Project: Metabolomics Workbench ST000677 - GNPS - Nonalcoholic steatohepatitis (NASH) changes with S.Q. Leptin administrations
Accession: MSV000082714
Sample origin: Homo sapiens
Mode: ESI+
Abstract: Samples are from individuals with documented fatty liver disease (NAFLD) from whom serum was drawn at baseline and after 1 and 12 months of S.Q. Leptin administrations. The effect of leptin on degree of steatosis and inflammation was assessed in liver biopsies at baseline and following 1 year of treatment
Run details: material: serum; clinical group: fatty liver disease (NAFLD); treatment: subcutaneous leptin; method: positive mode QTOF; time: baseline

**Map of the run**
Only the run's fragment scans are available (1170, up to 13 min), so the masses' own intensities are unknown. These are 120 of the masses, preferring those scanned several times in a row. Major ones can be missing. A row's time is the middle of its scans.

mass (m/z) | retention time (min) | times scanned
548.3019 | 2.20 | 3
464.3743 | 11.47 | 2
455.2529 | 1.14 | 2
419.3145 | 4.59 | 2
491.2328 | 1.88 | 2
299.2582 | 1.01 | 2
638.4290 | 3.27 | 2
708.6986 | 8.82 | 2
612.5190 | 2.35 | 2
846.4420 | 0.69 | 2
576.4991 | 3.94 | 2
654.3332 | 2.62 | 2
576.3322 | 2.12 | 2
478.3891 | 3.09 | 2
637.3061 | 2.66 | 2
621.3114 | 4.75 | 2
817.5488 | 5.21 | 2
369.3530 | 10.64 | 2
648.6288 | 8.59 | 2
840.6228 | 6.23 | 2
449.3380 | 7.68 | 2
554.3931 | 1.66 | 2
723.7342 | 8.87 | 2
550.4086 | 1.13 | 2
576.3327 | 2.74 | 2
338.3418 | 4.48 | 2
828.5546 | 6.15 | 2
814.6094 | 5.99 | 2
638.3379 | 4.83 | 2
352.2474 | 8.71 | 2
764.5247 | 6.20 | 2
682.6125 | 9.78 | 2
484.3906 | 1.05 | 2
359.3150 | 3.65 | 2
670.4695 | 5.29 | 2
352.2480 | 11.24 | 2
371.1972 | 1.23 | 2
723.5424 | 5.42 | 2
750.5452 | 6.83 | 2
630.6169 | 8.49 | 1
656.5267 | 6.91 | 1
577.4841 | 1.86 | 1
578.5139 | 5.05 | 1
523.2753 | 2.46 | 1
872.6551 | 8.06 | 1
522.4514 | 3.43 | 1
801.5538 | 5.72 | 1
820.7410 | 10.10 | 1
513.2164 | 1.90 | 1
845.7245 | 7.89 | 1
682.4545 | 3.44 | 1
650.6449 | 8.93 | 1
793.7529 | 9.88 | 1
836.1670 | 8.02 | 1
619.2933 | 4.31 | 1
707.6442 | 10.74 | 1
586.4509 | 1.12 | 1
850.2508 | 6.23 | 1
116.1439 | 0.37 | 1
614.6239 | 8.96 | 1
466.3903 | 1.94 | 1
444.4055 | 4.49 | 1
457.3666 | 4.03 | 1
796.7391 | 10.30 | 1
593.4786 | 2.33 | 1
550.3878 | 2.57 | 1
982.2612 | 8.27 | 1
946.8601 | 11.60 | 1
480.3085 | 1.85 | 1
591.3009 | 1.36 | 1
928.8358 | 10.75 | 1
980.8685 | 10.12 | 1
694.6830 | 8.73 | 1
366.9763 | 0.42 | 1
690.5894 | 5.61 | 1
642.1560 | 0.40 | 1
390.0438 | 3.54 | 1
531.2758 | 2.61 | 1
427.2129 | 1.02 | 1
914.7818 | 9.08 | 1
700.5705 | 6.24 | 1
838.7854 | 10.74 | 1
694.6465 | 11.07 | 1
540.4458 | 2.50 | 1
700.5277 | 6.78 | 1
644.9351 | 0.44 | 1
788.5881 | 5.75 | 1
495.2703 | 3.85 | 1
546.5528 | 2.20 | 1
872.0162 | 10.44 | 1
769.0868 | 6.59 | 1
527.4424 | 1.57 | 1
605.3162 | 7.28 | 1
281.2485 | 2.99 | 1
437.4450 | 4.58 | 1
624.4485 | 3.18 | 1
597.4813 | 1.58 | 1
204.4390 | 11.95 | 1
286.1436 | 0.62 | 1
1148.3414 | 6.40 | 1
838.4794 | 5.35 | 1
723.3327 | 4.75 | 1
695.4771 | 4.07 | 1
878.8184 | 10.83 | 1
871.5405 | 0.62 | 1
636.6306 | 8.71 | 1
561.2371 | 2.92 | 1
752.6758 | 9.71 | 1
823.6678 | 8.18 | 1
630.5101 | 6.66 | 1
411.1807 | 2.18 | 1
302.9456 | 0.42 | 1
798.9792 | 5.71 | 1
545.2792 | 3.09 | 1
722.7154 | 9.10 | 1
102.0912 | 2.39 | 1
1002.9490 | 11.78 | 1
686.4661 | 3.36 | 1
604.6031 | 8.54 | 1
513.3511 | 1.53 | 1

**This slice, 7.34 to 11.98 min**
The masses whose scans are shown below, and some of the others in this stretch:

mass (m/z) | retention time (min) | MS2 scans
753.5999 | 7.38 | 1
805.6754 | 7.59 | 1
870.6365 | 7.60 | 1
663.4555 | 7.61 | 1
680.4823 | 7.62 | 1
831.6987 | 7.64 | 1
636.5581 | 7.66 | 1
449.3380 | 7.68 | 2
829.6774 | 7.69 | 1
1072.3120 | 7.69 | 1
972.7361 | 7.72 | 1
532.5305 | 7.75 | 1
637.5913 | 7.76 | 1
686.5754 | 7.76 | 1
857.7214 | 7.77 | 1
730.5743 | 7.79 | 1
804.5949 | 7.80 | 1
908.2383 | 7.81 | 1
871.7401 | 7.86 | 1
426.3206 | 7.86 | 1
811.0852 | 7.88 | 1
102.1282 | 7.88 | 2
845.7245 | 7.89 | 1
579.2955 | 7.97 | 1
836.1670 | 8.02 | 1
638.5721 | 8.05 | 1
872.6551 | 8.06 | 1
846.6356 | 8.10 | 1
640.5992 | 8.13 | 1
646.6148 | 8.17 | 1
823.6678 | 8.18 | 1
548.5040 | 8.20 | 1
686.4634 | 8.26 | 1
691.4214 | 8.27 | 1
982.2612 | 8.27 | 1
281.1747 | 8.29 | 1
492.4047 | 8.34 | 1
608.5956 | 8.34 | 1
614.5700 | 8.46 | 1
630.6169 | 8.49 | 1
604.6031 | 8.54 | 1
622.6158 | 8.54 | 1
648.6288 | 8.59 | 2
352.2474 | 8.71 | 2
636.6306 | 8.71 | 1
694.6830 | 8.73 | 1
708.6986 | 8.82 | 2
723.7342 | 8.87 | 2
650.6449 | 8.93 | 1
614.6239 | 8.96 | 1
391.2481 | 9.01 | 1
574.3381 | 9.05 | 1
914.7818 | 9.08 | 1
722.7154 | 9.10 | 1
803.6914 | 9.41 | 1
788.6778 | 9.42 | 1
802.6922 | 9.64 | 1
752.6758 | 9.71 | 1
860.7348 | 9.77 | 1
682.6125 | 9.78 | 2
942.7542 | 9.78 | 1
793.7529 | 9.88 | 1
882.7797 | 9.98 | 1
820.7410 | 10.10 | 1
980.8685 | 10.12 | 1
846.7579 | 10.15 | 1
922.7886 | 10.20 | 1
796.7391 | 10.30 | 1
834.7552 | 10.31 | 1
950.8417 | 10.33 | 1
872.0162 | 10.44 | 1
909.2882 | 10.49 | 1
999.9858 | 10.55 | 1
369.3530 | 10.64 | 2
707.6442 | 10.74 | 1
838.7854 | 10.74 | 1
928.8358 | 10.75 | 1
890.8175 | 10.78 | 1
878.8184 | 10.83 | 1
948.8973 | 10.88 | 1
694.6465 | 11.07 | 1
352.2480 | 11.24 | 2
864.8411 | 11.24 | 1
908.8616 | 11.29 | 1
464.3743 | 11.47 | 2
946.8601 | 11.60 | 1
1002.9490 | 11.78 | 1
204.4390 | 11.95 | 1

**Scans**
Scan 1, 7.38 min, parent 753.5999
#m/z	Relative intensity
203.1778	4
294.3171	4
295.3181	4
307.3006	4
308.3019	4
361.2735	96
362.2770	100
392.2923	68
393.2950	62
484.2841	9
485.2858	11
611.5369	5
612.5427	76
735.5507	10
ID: Candidate ion formulas, none certain: C43H81N2O8+, score 0.10.

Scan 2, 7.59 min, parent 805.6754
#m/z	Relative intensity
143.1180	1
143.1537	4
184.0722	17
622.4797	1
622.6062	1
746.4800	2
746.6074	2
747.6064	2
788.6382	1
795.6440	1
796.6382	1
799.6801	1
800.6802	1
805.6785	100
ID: Tentatively the lipid SM 40:0;O3 (C45H93N2O7P, [M+H]+). This scan alone may not settle the call. Confidence 0.66.
Peaks:
805.6785 C45H94N2O7P+ precursor
746.6074 C42H85NO7P+
622.4797 C33H69NO7P+
184.0722 C5H15NO4P+
143.1537 C8H19N2+

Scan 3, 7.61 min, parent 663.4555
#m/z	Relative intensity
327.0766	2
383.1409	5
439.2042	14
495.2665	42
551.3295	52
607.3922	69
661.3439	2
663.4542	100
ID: Putatively Tris(2,4-di-tert-butylphenyl)phosphate (C42H63O4P, [M+H]+): CC(C)(C)c1ccc(OP(=O)(Oc2ccc(C(C)(C)C)cc2C(C)(C)C)Oc2ccc(C(C)(C)C)cc2C(C)(C)C)c(C(C)(C)C)c1. Compound class: Organic acids and derivatives / Organic phosphoric acids and derivatives.
Peaks:
663.4542 C42H64O4P+ precursor
607.3922 C38H56O4P+
551.3295 C34H48O4P+
495.2665 C30H40O4P+
439.2042 C26H32O4P+
383.1409 C22H24O4P+

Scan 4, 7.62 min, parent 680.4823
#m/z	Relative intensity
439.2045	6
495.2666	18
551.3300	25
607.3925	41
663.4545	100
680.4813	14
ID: Comes out with scan 3, and the two masses fit one molecule, C42H63O4P, as [M+H]+ there and [M+NH4]+ here. Tentatively Tris(2,4-di-tert-butylphenyl)phosphate, CC(C)(C)c1ccc(OP(=O)(Oc2ccc(C(C)(C)C)cc2C(C)(C)C)Oc2ccc(C(C)(C)C)cc2C(C)(C)C)c(C(C)(C)C)c1 (C42H63O4P, [M+NH4]+). Confidence 0.58. Class: Organic phosphoric acids and derivatives.
Peaks:
680.4813 C42H67NO4P+ precursor
663.4545 C42H64O4P+
607.3925 C38H56O4P+
551.3300 C34H48O4P+
495.2666 C30H40O4P+
439.2045 C26H32O4P+
Ranked candidates for C42H63O4P [M+NH4]+:
Tris(2,4-di-tert-butylphenyl)phosphate, CC(C)(C)c1ccc(OP(=O)(Oc2ccc(C(C)(C)C)cc2C(C)(C)C)Oc2ccc(C(C)(C)C)cc2C(C)(C)C)c(C(C)(C)C)c1: 58%
tris(3,5-ditert-butylphenyl) phosphate, CC(C)(C)c1cc(OP(=O)(Oc2cc(C(C)(C)C)cc(C(C)(C)C)c2)Oc2cc(C(C)(C)C)cc(C(C)(C)C)c2)cc(C(C)(C)C)c1: 4%
none of these: 38%

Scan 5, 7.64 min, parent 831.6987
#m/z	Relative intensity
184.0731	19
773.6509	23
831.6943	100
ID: Likely the lipid SM 42:1;O3 (C47H95N2O7P, [M+H]+). This scan alone may not settle the call. Confidence 0.71.
Peaks:
831.6943 C47H96N2O7P+ precursor
773.6509 C44H90N2O6P+
184.0731 C5H15NO4P+

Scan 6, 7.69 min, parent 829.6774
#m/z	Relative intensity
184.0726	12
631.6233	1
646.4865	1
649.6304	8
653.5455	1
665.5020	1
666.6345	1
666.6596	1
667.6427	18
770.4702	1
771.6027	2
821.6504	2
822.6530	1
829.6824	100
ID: Tentatively the lipid SM 42:2;O3 (C47H93N2O7P, [M+H]+). Confidence 0.62.
Peaks:
829.6824 C47H94N2O7P+ precursor
771.6027 C43H84N2O7P+
667.6427 C46H83O2+
649.6304 C46H81O+
184.0726 C5H15NO4P+

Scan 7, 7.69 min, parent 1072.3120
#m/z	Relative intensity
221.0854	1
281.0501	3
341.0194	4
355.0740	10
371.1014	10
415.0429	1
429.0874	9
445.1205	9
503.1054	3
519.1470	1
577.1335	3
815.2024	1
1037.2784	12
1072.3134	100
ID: Reads as siloxane background ion. Confidence 0.95.

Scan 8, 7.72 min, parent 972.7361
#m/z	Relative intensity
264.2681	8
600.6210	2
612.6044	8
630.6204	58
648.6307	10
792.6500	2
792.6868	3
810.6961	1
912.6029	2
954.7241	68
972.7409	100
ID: Tentatively the lipid Hex2Cer 42:2;O2 (C54H101NO13, [M+H]+). Confidence 0.57.
Peaks:
972.7409 C54H102NO13+ precursor
954.7241 C54H100NO12+
648.6307 C42H82NO3+
630.6204 C42H80NO2+
264.2681 C18H34N+

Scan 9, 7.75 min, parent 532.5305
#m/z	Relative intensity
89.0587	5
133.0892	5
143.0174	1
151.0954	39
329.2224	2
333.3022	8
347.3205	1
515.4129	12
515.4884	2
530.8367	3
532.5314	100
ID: Likely formula C32H66O4 ([M+NH4]+, ion C32H70NO4+). Confidence 0.72.
Peaks:
532.5314 C32H70NO4+ precursor
333.3022 C19H41O4+
151.0954 C6H15O4+
Ranked candidates for C32H66O4 [M+NH4]+:
2-[2-(2-hexacosoxyethoxy)ethoxy]ethanol, CCCCCCCCCCCCCCCCCCCCCCCCCCOCCOCCOCCO: 37%
1-[2-[2-(2-tridecoxyethoxy)ethoxy]ethoxy]tridecane, CCCCCCCCCCCCCOCCOCCOCCOCCCCCCCCCCCCC: 12%
none of these: 51%

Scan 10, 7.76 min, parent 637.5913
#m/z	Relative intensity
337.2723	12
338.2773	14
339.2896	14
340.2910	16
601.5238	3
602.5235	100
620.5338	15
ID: Tentative composition C39H77N2O4+. Some main peaks are unassigned, so the spectrum may be mixed.

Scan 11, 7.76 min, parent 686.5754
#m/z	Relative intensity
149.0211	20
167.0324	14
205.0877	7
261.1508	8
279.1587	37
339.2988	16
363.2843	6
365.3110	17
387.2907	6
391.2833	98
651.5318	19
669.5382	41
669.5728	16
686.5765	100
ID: Tentative composition C43H76NO5+.
Peaks:
686.5765 C43H76NO5+ precursor
669.5728 C43H75NO4+•
651.5318 C43H71O4+
391.2833 C24H39O4+
387.2907 C25H39O3+
279.1587 C16H23O4+

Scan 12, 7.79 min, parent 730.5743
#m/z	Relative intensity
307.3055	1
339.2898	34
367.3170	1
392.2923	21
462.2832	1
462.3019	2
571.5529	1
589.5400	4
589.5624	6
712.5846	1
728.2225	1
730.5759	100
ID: Tentatively the lipid PE O-36:2 (C41H80NO7P, [M+H]+). Confidence 0.54.
Peaks:
730.5759 C41H81NO7P+ precursor
339.2898 C21H39O3+

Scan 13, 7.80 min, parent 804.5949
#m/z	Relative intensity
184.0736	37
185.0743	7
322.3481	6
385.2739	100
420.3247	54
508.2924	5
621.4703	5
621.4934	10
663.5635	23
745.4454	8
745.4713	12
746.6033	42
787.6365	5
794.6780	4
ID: Tentative composition C47H83NO7P+. This spectrum alone may not be enough to confirm it. Confidence 0.68.
Peaks:
322.3481 C22H44N+
184.0736 C5H15NO4P+

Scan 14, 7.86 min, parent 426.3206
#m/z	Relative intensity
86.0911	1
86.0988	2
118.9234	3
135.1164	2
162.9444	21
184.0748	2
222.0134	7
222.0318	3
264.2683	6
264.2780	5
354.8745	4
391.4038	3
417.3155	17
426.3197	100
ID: Precursor loses C6H10O5 to 264.2683. Fragments with one fitting formula: 135.1164 C10H15+.

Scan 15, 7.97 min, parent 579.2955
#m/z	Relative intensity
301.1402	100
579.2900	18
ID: Tentative composition C32H44NaO8+. This scan alone may not settle the call. Confidence 0.80.
Peaks:
579.2900 C32H44NaO8+ precursor
301.1402 C16H22NaO4+

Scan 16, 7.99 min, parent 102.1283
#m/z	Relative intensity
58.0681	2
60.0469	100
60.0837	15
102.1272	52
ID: Tentative composition C6H16N+.

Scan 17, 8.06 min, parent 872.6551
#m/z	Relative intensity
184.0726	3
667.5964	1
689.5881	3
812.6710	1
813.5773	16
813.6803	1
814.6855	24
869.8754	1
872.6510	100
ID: Composition C50H92NNaO7P+; not identified further.

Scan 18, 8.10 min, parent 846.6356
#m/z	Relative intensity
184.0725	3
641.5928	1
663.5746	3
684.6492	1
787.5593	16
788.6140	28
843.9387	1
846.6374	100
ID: Tentative composition C48H90NNaO7P+.

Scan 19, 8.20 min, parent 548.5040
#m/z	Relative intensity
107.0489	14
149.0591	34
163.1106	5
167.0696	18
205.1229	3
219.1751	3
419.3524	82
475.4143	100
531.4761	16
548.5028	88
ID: Likely Irganox 1076, CCCCCCCCCCCCCCCCCCOC(=O)CCc1cc(C(C)(C)C)c(O)c(C(C)(C)C)c1 or a close isomer (C35H62O3, [M+NH4]+). Confidence 0.77. Class: Fatty Acyls.
Peaks:
548.5028 C35H66NO3+ precursor
531.4761 C35H63O3+
475.4143 C31H55O3+
419.3524 C27H47O3+
167.0696 C9H11O3+
149.0591 C9H9O2+
107.0489 C7H7O+

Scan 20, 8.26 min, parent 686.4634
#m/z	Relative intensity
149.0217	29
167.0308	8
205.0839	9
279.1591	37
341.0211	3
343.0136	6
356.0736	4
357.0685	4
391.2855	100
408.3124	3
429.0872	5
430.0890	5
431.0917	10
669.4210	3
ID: Tentative composition C40H64NO8+. Another ion of the same compound would help confirm this. Confidence 0.59.
Peaks:
391.2855 C24H39O4+
279.1591 C16H23O4+

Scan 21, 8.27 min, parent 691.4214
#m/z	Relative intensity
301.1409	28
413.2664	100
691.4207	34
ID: Tentative composition C40H60NaO8+. This scan alone may not settle the call. Confidence 0.79.
Peaks:
691.4207 C40H60NaO8+ precursor
301.1409 C16H22NaO4+

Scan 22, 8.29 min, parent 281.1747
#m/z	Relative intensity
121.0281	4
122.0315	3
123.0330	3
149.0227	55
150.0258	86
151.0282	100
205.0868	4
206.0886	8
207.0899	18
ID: Tentative composition C16H25O4+. This spectrum alone may not be enough to confirm it. Some main peaks are unassigned, so the spectrum may be mixed.

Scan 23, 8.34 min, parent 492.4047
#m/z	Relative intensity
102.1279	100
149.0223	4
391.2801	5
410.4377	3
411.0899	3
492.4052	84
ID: Tentative composition C30H54NO4+. Confidence 0.81.

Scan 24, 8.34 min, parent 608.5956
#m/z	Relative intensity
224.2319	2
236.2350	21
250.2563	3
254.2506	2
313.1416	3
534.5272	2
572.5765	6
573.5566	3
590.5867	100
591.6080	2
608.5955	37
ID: Precursor loses H2O to 590.5867. Candidate ion formulas, none certain: C39H78NO3+, score 0.91. If right, neutral C39H77NO3, [M+H]+. Under C39H78NO3+: fragments: 590.5867 C39H76NO2+, 572.5765 C39H74NO+.

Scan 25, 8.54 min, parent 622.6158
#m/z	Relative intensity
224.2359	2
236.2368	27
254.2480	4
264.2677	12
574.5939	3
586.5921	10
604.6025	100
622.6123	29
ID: Tentatively the lipid Cer 40:1;O2 (C40H79NO3, [M+H]+). Confidence 0.56.
Peaks:
622.6123 C40H80NO3+ precursor
604.6025 C40H78NO2+
586.5921 C40H76NO+
264.2677 C18H34N+
236.2368 C16H30N+

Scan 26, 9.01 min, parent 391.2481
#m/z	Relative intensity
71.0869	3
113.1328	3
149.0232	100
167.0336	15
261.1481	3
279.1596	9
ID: Candidate ion formulas, none certain: C23H35O5+, score 0.73. If right, neutral C23H34O5, [M+H]+. Under C23H35O5+: fragment formulas: 279.1596 C16H23O4+, 167.0336 C8H7O4+, 149.0232 C8H5O3+.

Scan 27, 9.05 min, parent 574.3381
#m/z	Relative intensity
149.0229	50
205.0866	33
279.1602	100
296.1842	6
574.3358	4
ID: Candidate ion formulas, none certain: C32H48NO8+, score 0.35.

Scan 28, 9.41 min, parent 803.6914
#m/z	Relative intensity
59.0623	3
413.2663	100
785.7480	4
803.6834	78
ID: Tentative composition C49H91N2O6+. Another ion of the same compound would help confirm this. Confidence 0.66.

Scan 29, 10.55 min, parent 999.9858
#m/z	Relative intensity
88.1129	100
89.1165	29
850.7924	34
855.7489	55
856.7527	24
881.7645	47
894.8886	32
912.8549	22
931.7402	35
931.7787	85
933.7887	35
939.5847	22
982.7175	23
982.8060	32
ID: Fragments with one fitting formula: 88.1129 C5H14N+.

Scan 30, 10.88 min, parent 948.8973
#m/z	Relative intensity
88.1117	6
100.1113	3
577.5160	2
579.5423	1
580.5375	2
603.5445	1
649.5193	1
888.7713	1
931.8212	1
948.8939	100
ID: Fragments with one fitting formula: 100.1113 C6H14N+, 88.1117 C5H14N+.

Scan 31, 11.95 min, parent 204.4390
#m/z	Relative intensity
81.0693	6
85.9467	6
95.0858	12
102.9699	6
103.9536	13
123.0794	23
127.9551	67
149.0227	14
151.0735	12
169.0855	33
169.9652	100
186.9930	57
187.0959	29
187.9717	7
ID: Unassigned.

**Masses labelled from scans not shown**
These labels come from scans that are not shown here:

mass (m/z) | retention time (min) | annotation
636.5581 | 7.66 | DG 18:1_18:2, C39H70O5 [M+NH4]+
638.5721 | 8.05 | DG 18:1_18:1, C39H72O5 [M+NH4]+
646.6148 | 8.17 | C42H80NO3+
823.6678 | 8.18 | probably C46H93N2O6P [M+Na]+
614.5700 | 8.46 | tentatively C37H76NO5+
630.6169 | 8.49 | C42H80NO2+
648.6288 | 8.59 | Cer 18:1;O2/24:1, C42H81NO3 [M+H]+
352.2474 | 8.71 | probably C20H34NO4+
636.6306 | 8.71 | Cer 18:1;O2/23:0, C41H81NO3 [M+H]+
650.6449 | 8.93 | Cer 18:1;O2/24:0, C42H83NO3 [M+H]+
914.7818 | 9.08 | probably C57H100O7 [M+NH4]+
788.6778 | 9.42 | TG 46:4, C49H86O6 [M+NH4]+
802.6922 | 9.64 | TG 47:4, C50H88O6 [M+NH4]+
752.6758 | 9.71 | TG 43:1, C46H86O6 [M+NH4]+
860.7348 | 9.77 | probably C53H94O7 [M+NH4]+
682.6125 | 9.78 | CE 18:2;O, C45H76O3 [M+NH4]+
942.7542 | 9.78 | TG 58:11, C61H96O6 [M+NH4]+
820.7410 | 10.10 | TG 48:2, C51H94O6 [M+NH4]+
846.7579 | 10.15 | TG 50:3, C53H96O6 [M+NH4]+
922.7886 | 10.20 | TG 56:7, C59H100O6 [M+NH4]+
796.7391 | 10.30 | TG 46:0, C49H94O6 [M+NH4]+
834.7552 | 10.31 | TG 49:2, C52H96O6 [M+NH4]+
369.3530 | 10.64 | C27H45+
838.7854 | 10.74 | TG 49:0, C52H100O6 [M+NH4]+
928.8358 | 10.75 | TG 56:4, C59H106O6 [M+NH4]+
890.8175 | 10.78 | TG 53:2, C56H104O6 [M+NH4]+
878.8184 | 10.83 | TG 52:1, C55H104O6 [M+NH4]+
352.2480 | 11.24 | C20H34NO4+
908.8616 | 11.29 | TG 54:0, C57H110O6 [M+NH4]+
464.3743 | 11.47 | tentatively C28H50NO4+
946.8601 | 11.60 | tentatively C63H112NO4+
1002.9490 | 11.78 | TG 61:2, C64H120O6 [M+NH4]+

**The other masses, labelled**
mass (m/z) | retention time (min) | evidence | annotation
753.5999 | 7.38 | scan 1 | no label
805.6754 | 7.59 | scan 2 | tentatively SM 40:0;O3, C45H93N2O7P [M+H]+
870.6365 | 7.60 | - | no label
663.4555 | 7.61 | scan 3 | putatively Tris(2,4-di-tert-butylphenyl)phosphate, C42H63O4P [M+H]+, usually a lab contaminant
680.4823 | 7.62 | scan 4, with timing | probably [M+NH4]+ of the molecule that gives 663.4555 (putatively Tris(2,4-di-tert-butylphenyl)phosphate), usually a lab contaminant
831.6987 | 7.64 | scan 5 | likely SM 42:1;O3, C47H95N2O7P [M+H]+
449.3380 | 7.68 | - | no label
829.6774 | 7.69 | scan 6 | tentatively SM 42:2;O3, C47H93N2O7P [M+H]+
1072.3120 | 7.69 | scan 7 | probably a siloxane background ion
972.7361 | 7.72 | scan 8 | tentatively Hex2Cer 42:2;O2, C54H101NO13 [M+H]+
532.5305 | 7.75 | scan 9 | probably C32H66O4 [M+NH4]+
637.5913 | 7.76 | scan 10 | tentatively C39H77N2O4+ (the spectrum may be mixed)
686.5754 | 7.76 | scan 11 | tentatively C43H76NO5+
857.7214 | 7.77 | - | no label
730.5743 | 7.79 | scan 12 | tentatively PE O-36:2, C41H80NO7P [M+H]+
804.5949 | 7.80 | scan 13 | tentatively C47H83NO7P+
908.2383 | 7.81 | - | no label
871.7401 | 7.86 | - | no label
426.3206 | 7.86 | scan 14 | no label
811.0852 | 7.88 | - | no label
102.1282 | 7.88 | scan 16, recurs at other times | tentatively C6H16N+ (perhaps background, or a peak's tail)
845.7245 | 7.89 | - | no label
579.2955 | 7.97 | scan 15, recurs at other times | tentatively C32H44NaO8+ (perhaps background, or a peak's tail)
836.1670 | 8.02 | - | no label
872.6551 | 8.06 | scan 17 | probably C50H92NNaO7P+
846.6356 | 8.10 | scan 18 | tentatively C48H90NNaO7P+
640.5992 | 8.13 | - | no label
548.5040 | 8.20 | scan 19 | likely Irganox 1076 or an isomer, C35H62O3 [M+NH4]+, usually a lab contaminant
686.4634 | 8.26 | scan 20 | tentatively C40H64NO8+
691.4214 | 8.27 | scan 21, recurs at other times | tentatively C40H60NaO8+ (perhaps background, or a peak's tail)
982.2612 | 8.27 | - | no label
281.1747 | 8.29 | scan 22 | tentatively C16H25O4+ (the spectrum may be mixed)
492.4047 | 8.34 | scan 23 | tentatively C30H54NO4+
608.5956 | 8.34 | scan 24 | no label
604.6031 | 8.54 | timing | probably [M+H-H2O]+ of the molecule that gives 622.6158 (tentatively Cer 40:1;O2)
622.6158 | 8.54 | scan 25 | tentatively Cer 40:1;O2, C40H79NO3 [M+H]+
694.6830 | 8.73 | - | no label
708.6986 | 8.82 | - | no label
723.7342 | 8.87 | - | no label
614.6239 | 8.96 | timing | probably [M+H-2H2O]+ of the molecule that gives 650.6449 (Cer 18:1;O2/24:0)
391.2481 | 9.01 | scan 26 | no label
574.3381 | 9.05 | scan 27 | no label
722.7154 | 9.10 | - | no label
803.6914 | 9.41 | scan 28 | tentatively C49H91N2O6+
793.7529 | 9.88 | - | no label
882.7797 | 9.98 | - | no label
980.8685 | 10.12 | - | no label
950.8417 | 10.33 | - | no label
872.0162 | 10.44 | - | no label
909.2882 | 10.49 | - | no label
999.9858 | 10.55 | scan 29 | no label
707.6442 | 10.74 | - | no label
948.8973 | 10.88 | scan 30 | no label
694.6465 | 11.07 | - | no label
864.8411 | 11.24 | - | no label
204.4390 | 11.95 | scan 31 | no label

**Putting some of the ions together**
- At 7.61 min, 2 masses probably come from one molecule, putatively Tris(2,4-di-tert-butylphenyl)phosphate (C42H63O4P), usually a lab contaminant: 663.4555 [M+H]+ and 680.4823 [M+NH4]+.
- At 8.54 min, 2 masses probably come from one molecule, tentatively Cer 40:1;O2 (C40H79NO3): 622.6158 [M+H]+ and 604.6031 [M+H-H2O]+.
- At 8.93 min, 2 masses probably come from one molecule, Cer 18:1;O2/24:0 (C42H83NO3): 650.6449 [M+H]+ and 614.6239 [M+H-2H2O]+.